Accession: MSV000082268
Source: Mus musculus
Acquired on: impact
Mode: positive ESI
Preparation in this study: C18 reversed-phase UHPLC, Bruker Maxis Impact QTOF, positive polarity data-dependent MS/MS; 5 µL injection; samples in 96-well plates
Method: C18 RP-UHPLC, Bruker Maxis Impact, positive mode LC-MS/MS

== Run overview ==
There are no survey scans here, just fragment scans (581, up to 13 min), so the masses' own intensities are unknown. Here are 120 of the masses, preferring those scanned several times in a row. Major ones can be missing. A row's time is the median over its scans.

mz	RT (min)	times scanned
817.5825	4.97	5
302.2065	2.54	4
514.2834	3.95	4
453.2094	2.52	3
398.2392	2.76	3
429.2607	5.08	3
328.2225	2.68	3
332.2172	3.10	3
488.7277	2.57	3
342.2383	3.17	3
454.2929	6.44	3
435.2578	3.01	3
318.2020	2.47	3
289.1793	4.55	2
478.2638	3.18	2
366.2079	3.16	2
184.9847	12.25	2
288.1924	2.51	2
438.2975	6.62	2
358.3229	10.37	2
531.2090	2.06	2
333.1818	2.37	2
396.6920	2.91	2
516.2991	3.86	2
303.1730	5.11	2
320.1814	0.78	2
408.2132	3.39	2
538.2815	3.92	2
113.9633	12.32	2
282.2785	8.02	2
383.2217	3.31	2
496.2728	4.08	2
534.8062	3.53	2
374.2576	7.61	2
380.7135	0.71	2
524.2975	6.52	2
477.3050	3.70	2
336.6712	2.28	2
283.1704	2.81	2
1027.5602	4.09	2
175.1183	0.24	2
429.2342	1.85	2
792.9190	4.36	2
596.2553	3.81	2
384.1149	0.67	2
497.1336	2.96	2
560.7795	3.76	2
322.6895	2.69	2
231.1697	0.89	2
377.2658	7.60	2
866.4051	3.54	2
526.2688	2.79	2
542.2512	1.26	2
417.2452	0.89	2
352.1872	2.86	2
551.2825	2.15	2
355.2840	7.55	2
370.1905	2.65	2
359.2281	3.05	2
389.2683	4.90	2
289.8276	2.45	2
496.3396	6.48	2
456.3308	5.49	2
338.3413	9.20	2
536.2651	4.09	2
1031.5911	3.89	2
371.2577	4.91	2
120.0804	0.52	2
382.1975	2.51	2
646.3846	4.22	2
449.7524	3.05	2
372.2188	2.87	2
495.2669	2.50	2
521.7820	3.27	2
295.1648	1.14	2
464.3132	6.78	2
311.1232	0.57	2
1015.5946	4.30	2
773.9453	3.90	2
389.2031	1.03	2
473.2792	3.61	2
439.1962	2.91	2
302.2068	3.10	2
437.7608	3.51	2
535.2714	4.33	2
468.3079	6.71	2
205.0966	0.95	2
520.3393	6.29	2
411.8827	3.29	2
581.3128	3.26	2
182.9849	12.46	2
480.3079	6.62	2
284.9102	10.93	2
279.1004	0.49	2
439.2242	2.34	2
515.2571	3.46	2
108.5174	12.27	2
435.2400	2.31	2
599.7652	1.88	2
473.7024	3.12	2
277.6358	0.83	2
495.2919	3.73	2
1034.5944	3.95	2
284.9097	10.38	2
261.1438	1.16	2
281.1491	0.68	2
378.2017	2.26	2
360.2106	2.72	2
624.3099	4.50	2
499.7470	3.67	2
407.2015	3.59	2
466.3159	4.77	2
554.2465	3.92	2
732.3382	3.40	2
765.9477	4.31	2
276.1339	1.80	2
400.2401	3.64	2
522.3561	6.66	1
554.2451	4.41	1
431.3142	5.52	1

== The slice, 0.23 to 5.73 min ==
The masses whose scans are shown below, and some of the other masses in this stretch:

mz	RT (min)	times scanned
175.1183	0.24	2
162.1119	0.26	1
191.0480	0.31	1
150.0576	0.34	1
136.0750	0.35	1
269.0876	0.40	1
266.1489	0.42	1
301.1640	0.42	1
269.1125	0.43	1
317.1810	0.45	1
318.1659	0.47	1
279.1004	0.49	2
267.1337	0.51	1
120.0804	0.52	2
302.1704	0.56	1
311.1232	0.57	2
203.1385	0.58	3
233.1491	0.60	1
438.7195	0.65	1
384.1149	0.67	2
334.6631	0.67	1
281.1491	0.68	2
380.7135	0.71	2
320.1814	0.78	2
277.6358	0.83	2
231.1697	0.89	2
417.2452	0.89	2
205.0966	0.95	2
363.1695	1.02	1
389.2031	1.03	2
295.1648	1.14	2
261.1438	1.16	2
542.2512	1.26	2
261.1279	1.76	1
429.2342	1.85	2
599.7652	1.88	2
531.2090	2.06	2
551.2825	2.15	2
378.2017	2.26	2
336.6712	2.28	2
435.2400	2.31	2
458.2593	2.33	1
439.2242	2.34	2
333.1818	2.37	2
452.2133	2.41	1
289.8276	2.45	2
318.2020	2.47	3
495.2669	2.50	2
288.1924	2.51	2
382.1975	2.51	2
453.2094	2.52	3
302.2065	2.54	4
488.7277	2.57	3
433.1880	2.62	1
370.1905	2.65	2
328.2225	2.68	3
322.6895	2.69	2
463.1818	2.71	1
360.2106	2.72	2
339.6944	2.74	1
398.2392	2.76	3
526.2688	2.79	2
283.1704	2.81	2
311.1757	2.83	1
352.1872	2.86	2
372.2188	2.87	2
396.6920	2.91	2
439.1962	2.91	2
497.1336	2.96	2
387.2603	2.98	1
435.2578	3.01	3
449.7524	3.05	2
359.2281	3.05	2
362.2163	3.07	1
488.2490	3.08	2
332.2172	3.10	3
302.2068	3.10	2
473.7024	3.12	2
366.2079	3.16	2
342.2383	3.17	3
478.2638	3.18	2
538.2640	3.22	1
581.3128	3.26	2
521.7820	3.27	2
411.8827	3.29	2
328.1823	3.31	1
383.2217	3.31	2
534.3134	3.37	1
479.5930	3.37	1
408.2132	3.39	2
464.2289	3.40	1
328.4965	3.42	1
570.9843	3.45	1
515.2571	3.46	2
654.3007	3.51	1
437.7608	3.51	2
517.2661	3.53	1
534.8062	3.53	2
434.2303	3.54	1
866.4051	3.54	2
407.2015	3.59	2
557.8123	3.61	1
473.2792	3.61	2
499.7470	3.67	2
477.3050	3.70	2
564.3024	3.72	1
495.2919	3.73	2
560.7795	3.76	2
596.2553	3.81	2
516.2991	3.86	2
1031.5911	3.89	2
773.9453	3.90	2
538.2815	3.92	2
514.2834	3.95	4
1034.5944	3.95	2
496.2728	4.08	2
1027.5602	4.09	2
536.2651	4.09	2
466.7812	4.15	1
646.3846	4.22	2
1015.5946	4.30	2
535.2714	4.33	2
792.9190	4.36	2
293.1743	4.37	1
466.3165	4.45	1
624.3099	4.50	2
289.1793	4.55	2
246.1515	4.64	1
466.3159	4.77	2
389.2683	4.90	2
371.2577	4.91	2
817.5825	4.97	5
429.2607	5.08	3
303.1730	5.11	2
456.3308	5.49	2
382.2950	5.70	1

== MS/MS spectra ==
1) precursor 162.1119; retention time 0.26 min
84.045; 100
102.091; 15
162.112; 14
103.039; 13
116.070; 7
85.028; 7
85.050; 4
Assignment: Ion formula C7H16NO3+; adduct and structure open. A better scan would help confirm this.
Assigned peaks: 84.045: C4H6NO+; 85.028: C4H5O2+; 102.091: C5H12NO+; 103.039: C4H7O3+; 116.070: C5H10NO2+; 162.112: C7H16NO3+ precursor

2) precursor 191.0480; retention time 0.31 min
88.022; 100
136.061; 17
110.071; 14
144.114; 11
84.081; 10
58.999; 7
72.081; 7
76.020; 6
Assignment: Best ion formula, uncertain: C6H11N2O3S+. This spectrum alone may not be enough to confirm it.
Assigned peaks: 72.081: C4H10N+; 84.081: C5H10N+; 88.022: C3H6NS+
Ranked candidates for C6H10N2O3S [M+H]+: 2-[[(4R)-1,3-thiazolidine-4-carbonyl]amino]acetic acid, O=C(O)CNC(=O)C1CSCN1 (in silico) 0.16; other 0.84

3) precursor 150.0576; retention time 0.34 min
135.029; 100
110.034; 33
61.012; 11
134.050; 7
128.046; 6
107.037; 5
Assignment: Best ion formula, uncertain: C5H12NO2S+. A better scan would help confirm this. Some main peaks are unassigned, so the spectrum may be mixed.

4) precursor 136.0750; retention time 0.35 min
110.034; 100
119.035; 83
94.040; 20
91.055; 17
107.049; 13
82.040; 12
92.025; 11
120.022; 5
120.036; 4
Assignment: Best ion formula, uncertain: C8H10NO+. A better scan would help confirm this. Some main peaks are unassigned, so the spectrum may be mixed.

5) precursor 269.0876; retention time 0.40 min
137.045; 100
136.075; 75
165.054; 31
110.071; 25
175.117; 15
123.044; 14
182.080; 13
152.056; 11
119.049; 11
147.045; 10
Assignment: [M+H]+ of C10H12N4O5; a weak lead is Inosine, O=c1nc[nH]c2c1ncn2C1OC(CO)C(O)C1O or something close to it.
Assigned peaks: 110.071: C5H8N3+; 119.049: C8H7O+; 123.044: C7H7O2+; 136.075: C8H10NO+; 137.045: C5H5N4O+; 182.080: C9H12NO3+

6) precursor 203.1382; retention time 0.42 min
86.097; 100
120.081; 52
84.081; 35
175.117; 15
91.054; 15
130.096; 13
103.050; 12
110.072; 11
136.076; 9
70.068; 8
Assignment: Likely formula C9H18N2O3 ([M+H]+, ion C9H19N2O3+). Likely class: Carboxylic acids and derivatives.
Assigned peaks: 84.081: C5H10N+; 86.097: C5H12N+; 91.054: C7H7+; 103.050: C3H7N2O2+; 136.076: C8H10NO+

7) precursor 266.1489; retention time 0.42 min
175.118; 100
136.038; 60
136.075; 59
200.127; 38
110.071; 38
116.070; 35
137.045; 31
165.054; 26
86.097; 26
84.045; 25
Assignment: Low-mass fragments fit 116.070 C5H10NO2+.

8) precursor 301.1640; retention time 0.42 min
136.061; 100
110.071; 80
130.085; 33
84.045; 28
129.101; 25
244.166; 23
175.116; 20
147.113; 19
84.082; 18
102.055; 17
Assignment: Low-mass fragments fit 110.071 C5H8N3+, 102.055 C4H8NO2+, 84.045 C4H6NO+.

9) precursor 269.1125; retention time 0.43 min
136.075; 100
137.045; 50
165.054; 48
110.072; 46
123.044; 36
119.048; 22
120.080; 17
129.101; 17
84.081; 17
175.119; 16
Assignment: [M+H]+ of C12H16N2O5; a weak lead is Ser-Tyr, NC(CO)C(=O)NC(Cc1ccc(O)cc1)C(=O)O or something close to it. Likely class: Carboxylic acids and derivatives.
Assigned peaks: 84.081: C5H10N+; 119.048: C8H7O+; 123.044: C7H7O2+; 136.075: C8H10NO+; 165.054: C9H9O3+

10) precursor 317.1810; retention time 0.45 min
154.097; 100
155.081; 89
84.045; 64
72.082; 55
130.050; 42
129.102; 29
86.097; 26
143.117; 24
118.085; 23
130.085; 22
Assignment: [M+H]+ of C13H24N4O5; a weak lead is Gln-Ala-Val, CC(NC(=O)C(N)CCC(N)=O)C(=O)NC(C(=O)O)C(C)C or something close to it.
Assigned peaks: 84.045: C4H6NO+; 130.050: C5H8NO3+; 130.085: C6H12NO2+; 143.117: C7H15N2O+; 154.097: C7H12N3O+; 155.081: C7H11N2O2+

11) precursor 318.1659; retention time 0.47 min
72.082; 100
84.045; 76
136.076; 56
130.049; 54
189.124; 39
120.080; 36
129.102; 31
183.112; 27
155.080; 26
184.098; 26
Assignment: Likely formula C13H23N3O6 ([M+H]+, ion C13H24N3O6+). A better scan would help confirm this.
Assigned peaks: 130.049: C5H8NO3+; 136.076: C8H10NO+; 183.112: C9H15N2O2+
Ranked candidates for C13H23N3O6 [M+H]+: Glu-Ala-Val, CC(NC(=O)C(N)CCC(=O)O)C(=O)NC(C(=O)O)C(C)C 0.10; Ala-Glu-Val, CC(N)C(=O)NC(CCC(=O)O)C(=O)NC(C(=O)O)C(C)C 0.03; other 0.87

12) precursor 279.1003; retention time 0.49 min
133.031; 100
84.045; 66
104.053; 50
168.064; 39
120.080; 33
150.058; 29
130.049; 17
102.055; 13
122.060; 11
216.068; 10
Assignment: Likely gamma-Glutamylmethionine, CSCCC(NC(=O)CCC(N)C(=O)O)C(=O)O (C10H18N2O5S, [M+H]+). Likely class: Carboxylic acids and derivatives.
Assigned peaks: 84.045: C4H6NO+; 102.055: C4H8NO2+; 104.053: C4H10NS+; 122.060: C7H8NO+; 130.049: C5H8NO3+; 133.031: C5H9O2S+; 150.058: C5H12NO2S+; 168.064: C8H10NO3+; 216.068: C9H14NO3S+
Ranked candidates for C10H18N2O5S [M+H]+: gamma-Glutamylmethionine, CSCCC(NC(=O)CCC(N)C(=O)O)C(=O)O 0.78; other 0.22

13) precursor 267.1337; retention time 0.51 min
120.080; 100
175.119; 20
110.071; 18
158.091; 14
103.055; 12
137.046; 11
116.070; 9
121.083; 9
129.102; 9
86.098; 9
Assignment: [M+H]+ of C13H18N2O4; a weak lead is H-Thr-Phe-OH, CC(O)C(N)C(=O)NC(Cc1ccccc1)C(=O)O or something close to it. Likely class: Carboxylic acids and derivatives.
Assigned peaks: 116.070: C5H10NO2+; 137.046: C7H7NO2+•
Ranked candidates for C13H18N2O4 [M+H]+: H-Thr-Phe-OH, CC(O)C(N)C(=O)NC(Cc1ccccc1)C(=O)O 0.10; other 0.90

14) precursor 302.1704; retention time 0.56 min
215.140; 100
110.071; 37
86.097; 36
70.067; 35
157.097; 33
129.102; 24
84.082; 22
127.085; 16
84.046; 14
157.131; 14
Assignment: Likely formula C13H23N3O5 ([M+H]+, ion C13H24N3O5+).
Assigned peaks: 86.097: C5H12N+; 110.071: C5H8N3+; 157.097: C7H13N2O2+

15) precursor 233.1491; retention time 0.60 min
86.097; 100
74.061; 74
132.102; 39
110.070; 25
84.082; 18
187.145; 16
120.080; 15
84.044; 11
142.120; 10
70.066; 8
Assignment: Ion formula C10H21N2O4+; adduct and structure open. A better scan would help confirm this.

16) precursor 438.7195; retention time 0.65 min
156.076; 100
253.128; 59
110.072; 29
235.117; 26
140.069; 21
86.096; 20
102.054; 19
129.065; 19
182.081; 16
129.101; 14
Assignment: Low-mass fragments fit 156.076 C6H10N3O2+, 129.065 C5H9N2O2+, 102.054 C4H8NO2+, 86.096 C5H12N+.

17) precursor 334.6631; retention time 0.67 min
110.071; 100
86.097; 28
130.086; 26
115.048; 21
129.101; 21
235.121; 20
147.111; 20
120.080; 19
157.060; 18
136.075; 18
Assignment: Low-mass fragments fit 130.086 C6H12NO2+, 110.071 C5H8N3+, 86.097 C5H12N+.

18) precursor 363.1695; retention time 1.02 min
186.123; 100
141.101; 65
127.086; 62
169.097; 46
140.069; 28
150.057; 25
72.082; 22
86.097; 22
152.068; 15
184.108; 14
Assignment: [M+H]+ of C14H26N4O5S; a weak lead is Asn-Val-Met, CSCCC(NC(=O)C(NC(=O)C(N)CC(N)=O)C(C)C)C(=O)O or something close to it. Likely class: Polypeptides.
Assigned peaks: 86.097: C5H12N+; 127.086: C6H11N2O+; 140.069: C5H8N4O+•; 141.101: C7H13N2O+; 169.097: C8H13N2O2+; 184.108: C8H14N3O2+; 186.123: C8H16N3O2+

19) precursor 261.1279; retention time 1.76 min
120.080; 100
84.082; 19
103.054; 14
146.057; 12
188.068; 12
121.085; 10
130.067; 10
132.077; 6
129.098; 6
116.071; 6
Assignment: Low-mass fragments fit 103.054 C8H7+.

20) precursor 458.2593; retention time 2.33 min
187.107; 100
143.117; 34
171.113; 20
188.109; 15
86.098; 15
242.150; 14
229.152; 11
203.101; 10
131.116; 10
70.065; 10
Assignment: Low-mass fragments fit 70.065 C4H8N+.

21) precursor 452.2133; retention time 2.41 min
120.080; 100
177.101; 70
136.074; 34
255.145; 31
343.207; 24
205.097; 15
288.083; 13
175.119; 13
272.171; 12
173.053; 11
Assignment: Unassigned.

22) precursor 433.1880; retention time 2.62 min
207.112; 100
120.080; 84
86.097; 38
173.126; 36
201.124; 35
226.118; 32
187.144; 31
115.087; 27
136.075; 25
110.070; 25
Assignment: Low-mass fragments fit 136.075 C8H10NO+, 86.097 C5H12N+.

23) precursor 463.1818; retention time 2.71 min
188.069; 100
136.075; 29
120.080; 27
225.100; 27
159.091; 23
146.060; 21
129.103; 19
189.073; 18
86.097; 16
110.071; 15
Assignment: Likely formula C21H26N4O8 ([M+H]+, ion C21H27N4O8+).
Assigned peaks: 86.097: C5H12N+; 110.071: C5H8N3+; 136.075: C8H10NO+; 146.060: C9H8NO+; 159.091: C10H11N2+; 188.069: C11H10NO2+

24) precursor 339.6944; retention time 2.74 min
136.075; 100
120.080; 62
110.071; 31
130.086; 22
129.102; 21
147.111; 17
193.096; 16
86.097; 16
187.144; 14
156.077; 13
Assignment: Low-mass fragments fit 136.075 C8H10NO+, 130.086 C6H12NO2+, 110.071 C5H8N3+.

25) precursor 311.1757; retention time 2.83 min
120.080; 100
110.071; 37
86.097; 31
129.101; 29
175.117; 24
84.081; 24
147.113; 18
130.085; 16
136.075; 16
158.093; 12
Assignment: Low-mass fragments fit 147.113 C6H15N2O2+, 84.081 C5H10N+.

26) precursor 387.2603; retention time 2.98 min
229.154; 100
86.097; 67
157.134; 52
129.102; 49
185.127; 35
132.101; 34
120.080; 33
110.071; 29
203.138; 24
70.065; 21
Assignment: Best ion formula, uncertain: C18H35N4O5+. Another ion of the same compound would help confirm this.
Assigned peaks: 70.065: C4H8N+; 86.097: C5H12N+; 110.071: C5H8N3+; 132.101: C6H14NO2+; 157.134: C8H17N2O+; 185.127: C9H17N2O2+; 203.138: C9H19N2O3+; 229.154: C11H21N2O3+

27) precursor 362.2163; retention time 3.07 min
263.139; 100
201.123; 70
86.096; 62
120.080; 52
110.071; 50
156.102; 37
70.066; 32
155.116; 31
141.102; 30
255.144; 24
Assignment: Best ion formula, uncertain: C17H32NO7+. This spectrum alone may not be enough to confirm it.

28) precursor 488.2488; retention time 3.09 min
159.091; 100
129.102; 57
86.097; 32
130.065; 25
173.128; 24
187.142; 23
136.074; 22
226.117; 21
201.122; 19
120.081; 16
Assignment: Low-mass fragments fit 173.128 C8H17N2O2+, 159.091 C10H11N2+, 130.065 C9H8N+.

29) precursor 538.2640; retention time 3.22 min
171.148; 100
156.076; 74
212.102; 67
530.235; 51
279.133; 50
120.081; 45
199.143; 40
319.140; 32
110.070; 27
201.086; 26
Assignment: Low-mass fragments fit 156.076 C6H10N3O2+, 110.070 C5H8N3+.

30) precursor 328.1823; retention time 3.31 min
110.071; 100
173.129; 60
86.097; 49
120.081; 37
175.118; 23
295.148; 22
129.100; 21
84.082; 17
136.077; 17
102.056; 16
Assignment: Low-mass fragments fit 110.071 C5H8N3+.

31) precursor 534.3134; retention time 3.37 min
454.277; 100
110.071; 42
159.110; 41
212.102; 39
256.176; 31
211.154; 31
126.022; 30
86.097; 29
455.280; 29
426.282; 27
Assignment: Low-mass fragments fit 86.097 C5H12N+.

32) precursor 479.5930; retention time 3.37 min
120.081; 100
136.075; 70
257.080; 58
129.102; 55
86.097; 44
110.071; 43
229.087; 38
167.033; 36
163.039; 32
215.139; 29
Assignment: Low-mass fragments fit 110.071 C5H8N3+, 86.097 C5H12N+.

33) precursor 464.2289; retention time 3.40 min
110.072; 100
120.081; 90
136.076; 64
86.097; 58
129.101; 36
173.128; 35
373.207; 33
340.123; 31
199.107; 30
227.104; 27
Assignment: Low-mass fragments fit 136.076 C8H10NO+.

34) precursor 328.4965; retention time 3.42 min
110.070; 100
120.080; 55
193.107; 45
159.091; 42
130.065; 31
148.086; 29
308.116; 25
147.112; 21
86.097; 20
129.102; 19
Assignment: Low-mass fragments fit 110.070 C5H8N3+.

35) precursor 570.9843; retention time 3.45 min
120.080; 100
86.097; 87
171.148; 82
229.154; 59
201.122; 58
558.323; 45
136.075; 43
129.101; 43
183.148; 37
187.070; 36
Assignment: Low-mass fragments fit 136.075 C8H10NO+.

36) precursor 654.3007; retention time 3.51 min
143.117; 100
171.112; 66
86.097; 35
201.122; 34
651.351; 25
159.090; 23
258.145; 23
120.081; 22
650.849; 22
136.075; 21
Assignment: Low-mass fragments fit 171.112 C8H15N2O2+, 143.117 C7H15N2O+, 136.075 C8H10NO+.

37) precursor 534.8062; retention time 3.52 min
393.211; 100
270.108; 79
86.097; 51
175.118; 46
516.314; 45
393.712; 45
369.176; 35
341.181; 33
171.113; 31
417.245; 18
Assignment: Low-mass fragments fit 171.113 C8H15N2O2+, 86.097 C5H12N+.

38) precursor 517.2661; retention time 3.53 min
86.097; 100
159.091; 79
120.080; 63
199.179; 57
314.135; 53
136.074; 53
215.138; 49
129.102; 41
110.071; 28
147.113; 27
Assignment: Low-mass fragments fit 159.091 C10H11N2+, 110.071 C5H8N3+, 86.097 C5H12N+.

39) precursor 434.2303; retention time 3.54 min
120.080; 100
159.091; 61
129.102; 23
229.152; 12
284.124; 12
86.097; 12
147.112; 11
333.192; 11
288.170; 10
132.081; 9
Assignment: Low-mass fragments fit 159.091 C10H11N2+, 147.112 C6H15N2O2+, 132.081 C9H10N+.

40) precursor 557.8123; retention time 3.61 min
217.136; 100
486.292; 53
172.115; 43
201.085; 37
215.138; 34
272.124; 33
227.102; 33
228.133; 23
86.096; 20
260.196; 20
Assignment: Low-mass fragments fit 86.096 C5H12N+.

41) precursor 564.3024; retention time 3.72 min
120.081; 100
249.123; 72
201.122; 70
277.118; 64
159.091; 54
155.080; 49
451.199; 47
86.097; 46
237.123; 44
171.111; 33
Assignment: Likely formula C27H41N5O8 ([M+H]+, ion C27H42N5O8+). A better scan would help confirm this.
Assigned peaks: 155.080: C7H11N2O2+; 159.091: C10H11N2+; 201.122: C9H17N2O3+; 237.123: C12H17N2O3+; 249.123: C13H17N2O3+; 277.118: C14H17N2O4+
Ranked candidates for C27H41N5O8 [M+H]+: CC(C)CC(NC(=O)C(CCC(=O)O)NC(=O)C(N)Cc1ccccc1)C(=O)NCC(=O)NC(C(=O)O)C(C)C (in silico) 0.10; other 0.90

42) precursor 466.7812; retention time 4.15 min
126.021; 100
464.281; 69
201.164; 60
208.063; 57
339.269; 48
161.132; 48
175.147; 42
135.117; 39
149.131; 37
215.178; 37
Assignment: Low-mass fragments fit 161.132 C12H17+, 135.117 C10H15+.

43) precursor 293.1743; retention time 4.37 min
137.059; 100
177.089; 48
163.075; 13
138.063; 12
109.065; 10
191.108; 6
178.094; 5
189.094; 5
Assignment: Best ion formula, uncertain: C17H25O4+. Another ion of the same compound would help confirm this.
Assigned peaks: 109.065: C7H9O+; 137.059: C8H9O2+; 163.075: C10H11O2+

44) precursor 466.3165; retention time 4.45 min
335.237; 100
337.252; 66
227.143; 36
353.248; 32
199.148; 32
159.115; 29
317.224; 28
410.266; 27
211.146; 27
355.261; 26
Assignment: Ion formula C26H44NO6+; adduct and structure open.

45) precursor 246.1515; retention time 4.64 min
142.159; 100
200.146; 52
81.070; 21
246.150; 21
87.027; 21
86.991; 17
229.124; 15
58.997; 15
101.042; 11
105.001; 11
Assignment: [M+H]+ of C12H23NO2S; best candidate, uncertain: 2-octyl-1,3-thiazolidine-4-carboxylic acid, CCCCCCCCC1NC(C(=O)O)CS1. Likely class: Carboxylic acids and derivatives. A better scan would help confirm this.
Assigned peaks: 81.070: C6H9+; 86.991: C3H3OS+; 87.027: C4H7S+; 101.042: C5H9S+; 105.001: C3H5O2S+; 142.159: C9H20N+; 200.146: C11H22NS+; 246.150: C12H24NO2S+ precursor
Ranked candidates for C12H23NO2S [M+H]+: 2-octyl-1,3-thiazolidine-4-carboxylic acid, CCCCCCCCC1NC(C(=O)O)CS1 0.62; other 0.38

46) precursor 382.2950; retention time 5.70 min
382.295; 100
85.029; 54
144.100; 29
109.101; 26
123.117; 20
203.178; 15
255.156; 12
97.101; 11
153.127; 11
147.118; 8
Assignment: Best ion formula, uncertain: C22H40NO4+. A better scan would help confirm this.
Assigned peaks: 85.029: C4H5O2+; 97.101: C7H13+; 109.101: C8H13+; 123.117: C9H15+; 153.127: C10H17O+; 382.295: C22H40NO4+ precursor

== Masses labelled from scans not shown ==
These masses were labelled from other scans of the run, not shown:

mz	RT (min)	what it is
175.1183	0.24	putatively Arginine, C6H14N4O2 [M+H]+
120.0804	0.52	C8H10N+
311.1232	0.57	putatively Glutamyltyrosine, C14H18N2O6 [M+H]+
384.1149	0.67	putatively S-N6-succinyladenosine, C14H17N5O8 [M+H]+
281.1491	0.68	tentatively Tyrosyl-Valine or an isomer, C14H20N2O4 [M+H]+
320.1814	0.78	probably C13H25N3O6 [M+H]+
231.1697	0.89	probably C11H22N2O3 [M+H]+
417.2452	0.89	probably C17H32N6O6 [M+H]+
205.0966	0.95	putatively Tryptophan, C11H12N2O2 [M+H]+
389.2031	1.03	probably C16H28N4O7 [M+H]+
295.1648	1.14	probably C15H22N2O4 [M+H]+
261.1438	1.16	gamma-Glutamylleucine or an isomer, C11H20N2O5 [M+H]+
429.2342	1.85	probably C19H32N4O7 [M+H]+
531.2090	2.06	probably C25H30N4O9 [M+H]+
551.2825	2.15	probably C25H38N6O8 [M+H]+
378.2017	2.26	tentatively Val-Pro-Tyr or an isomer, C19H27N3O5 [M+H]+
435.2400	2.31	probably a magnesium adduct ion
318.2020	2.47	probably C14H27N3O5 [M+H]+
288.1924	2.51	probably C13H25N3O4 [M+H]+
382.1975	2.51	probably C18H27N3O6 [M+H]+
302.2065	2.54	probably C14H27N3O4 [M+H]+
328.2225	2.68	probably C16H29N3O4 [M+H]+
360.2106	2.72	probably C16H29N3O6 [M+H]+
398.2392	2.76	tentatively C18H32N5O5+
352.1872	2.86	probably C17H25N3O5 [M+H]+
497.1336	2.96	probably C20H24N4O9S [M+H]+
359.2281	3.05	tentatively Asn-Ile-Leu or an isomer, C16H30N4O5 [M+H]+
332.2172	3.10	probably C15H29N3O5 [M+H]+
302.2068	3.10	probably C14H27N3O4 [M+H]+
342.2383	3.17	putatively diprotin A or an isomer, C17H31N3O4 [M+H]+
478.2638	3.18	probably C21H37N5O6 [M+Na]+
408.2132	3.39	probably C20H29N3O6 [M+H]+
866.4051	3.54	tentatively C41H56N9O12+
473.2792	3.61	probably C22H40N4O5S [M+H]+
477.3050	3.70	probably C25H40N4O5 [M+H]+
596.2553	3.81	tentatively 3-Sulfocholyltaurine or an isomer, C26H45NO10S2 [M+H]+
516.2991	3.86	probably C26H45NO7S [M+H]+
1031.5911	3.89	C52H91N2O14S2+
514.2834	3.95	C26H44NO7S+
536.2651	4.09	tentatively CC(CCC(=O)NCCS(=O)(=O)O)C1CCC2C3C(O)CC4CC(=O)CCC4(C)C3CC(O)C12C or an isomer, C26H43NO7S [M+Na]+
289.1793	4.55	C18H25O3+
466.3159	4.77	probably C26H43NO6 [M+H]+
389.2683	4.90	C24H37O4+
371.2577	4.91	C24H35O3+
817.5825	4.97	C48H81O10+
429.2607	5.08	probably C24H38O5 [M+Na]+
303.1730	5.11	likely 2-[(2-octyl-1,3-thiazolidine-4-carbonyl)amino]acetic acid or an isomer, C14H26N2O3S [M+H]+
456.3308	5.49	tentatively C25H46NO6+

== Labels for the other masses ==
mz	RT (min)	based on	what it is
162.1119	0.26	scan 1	probably C7H16NO3+
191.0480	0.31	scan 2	tentatively C6H11N2O3S+
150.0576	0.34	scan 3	tentatively C5H12NO2S+ (the spectrum may be mixed)
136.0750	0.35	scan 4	tentatively C8H10NO+ (the spectrum may be mixed)
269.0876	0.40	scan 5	tentatively Inosine or an isomer, C10H12N4O5 [M+H]+
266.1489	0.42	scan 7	unassigned
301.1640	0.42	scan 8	unassigned
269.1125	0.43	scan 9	tentatively Ser-Tyr or an isomer, C12H16N2O5 [M+H]+
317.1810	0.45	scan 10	tentatively Gln-Ala-Val or an isomer, C13H24N4O5 [M+H]+
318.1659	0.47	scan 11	probably C13H23N3O6 [M+H]+
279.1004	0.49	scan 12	likely gamma-Glutamylmethionine, C10H18N2O5S [M+H]+
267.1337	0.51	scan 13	tentatively H-Thr-Phe-OH or an isomer, C13H18N2O4 [M+H]+
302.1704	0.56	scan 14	probably C13H23N3O5 [M+H]+
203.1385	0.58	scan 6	probably C9H18N2O3 [M+H]+
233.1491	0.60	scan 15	probably C10H21N2O4+
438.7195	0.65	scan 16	unassigned
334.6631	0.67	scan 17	unassigned
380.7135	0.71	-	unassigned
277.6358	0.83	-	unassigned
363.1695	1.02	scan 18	tentatively Asn-Val-Met or an isomer, C14H26N4O5S [M+H]+
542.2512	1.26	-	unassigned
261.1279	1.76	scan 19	unassigned
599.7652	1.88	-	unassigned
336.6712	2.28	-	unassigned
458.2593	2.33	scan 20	unassigned
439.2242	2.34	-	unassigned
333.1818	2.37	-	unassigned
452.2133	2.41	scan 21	unassigned
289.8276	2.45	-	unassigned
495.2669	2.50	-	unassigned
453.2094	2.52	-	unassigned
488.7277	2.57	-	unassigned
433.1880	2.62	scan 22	unassigned
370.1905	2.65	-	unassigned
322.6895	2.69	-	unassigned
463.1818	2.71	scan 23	probably C21H26N4O8 [M+H]+
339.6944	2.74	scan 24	unassigned
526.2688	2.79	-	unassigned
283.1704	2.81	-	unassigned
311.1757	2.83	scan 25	unassigned
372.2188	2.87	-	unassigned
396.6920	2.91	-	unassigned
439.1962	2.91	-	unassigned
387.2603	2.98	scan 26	tentatively C18H35N4O5+
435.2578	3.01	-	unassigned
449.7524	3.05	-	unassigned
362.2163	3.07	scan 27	tentatively C17H32NO7+
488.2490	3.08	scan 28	unassigned
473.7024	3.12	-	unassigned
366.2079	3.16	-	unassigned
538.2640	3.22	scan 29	unassigned
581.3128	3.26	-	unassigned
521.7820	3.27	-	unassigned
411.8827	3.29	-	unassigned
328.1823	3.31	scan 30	unassigned
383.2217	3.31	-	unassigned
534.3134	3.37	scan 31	unassigned
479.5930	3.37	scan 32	unassigned
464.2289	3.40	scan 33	unassigned
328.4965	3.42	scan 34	unassigned
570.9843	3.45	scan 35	unassigned
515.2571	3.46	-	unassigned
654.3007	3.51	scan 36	unassigned
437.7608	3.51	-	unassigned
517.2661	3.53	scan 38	unassigned
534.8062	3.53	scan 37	unassigned
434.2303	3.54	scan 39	unassigned
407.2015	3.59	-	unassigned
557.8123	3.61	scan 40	unassigned
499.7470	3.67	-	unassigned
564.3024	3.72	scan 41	probably C27H41N5O8 [M+H]+
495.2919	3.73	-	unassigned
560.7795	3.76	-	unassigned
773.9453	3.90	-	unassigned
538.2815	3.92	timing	probably [M+Na]+ of the molecule that gives 516.2991 (C26H45NO7S)
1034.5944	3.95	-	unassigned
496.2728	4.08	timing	probably [M+H-H2O]+ of the molecule that gives 536.2651 (C26H43NO7S)
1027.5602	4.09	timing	probably [2M+H]+ of the molecule that gives 536.2651 (C26H43NO7S)
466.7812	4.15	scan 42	unassigned
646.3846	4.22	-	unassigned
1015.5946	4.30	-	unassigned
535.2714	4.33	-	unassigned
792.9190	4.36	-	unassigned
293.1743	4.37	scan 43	tentatively C17H25O4+
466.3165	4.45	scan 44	probably C26H44NO6+
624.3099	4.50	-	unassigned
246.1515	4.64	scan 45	tentatively 2-octyl-1,3-thiazolidine-4-carboxylic acid, C12H23NO2S [M+H]+
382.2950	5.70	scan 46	tentatively C22H40NO4+

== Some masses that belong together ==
- At 3.86 min, 2 masses probably come from one molecule, C26H45NO7S: 516.2991 [M+H]+ and 538.2815 [M+Na]+.
- At 4.09 min, 3 masses probably come from one molecule, tentatively CC(CCC(=O)NCCS(=O)(=O)O)C1CCC2C3C(O)CC4CC(=O)CCC4(C)C3CC(O)C12C or an isomer (C26H43NO7S): 536.2651 [M+Na]+, 496.2728 [M+H-H2O]+ and 1027.5602 [2M+H]+.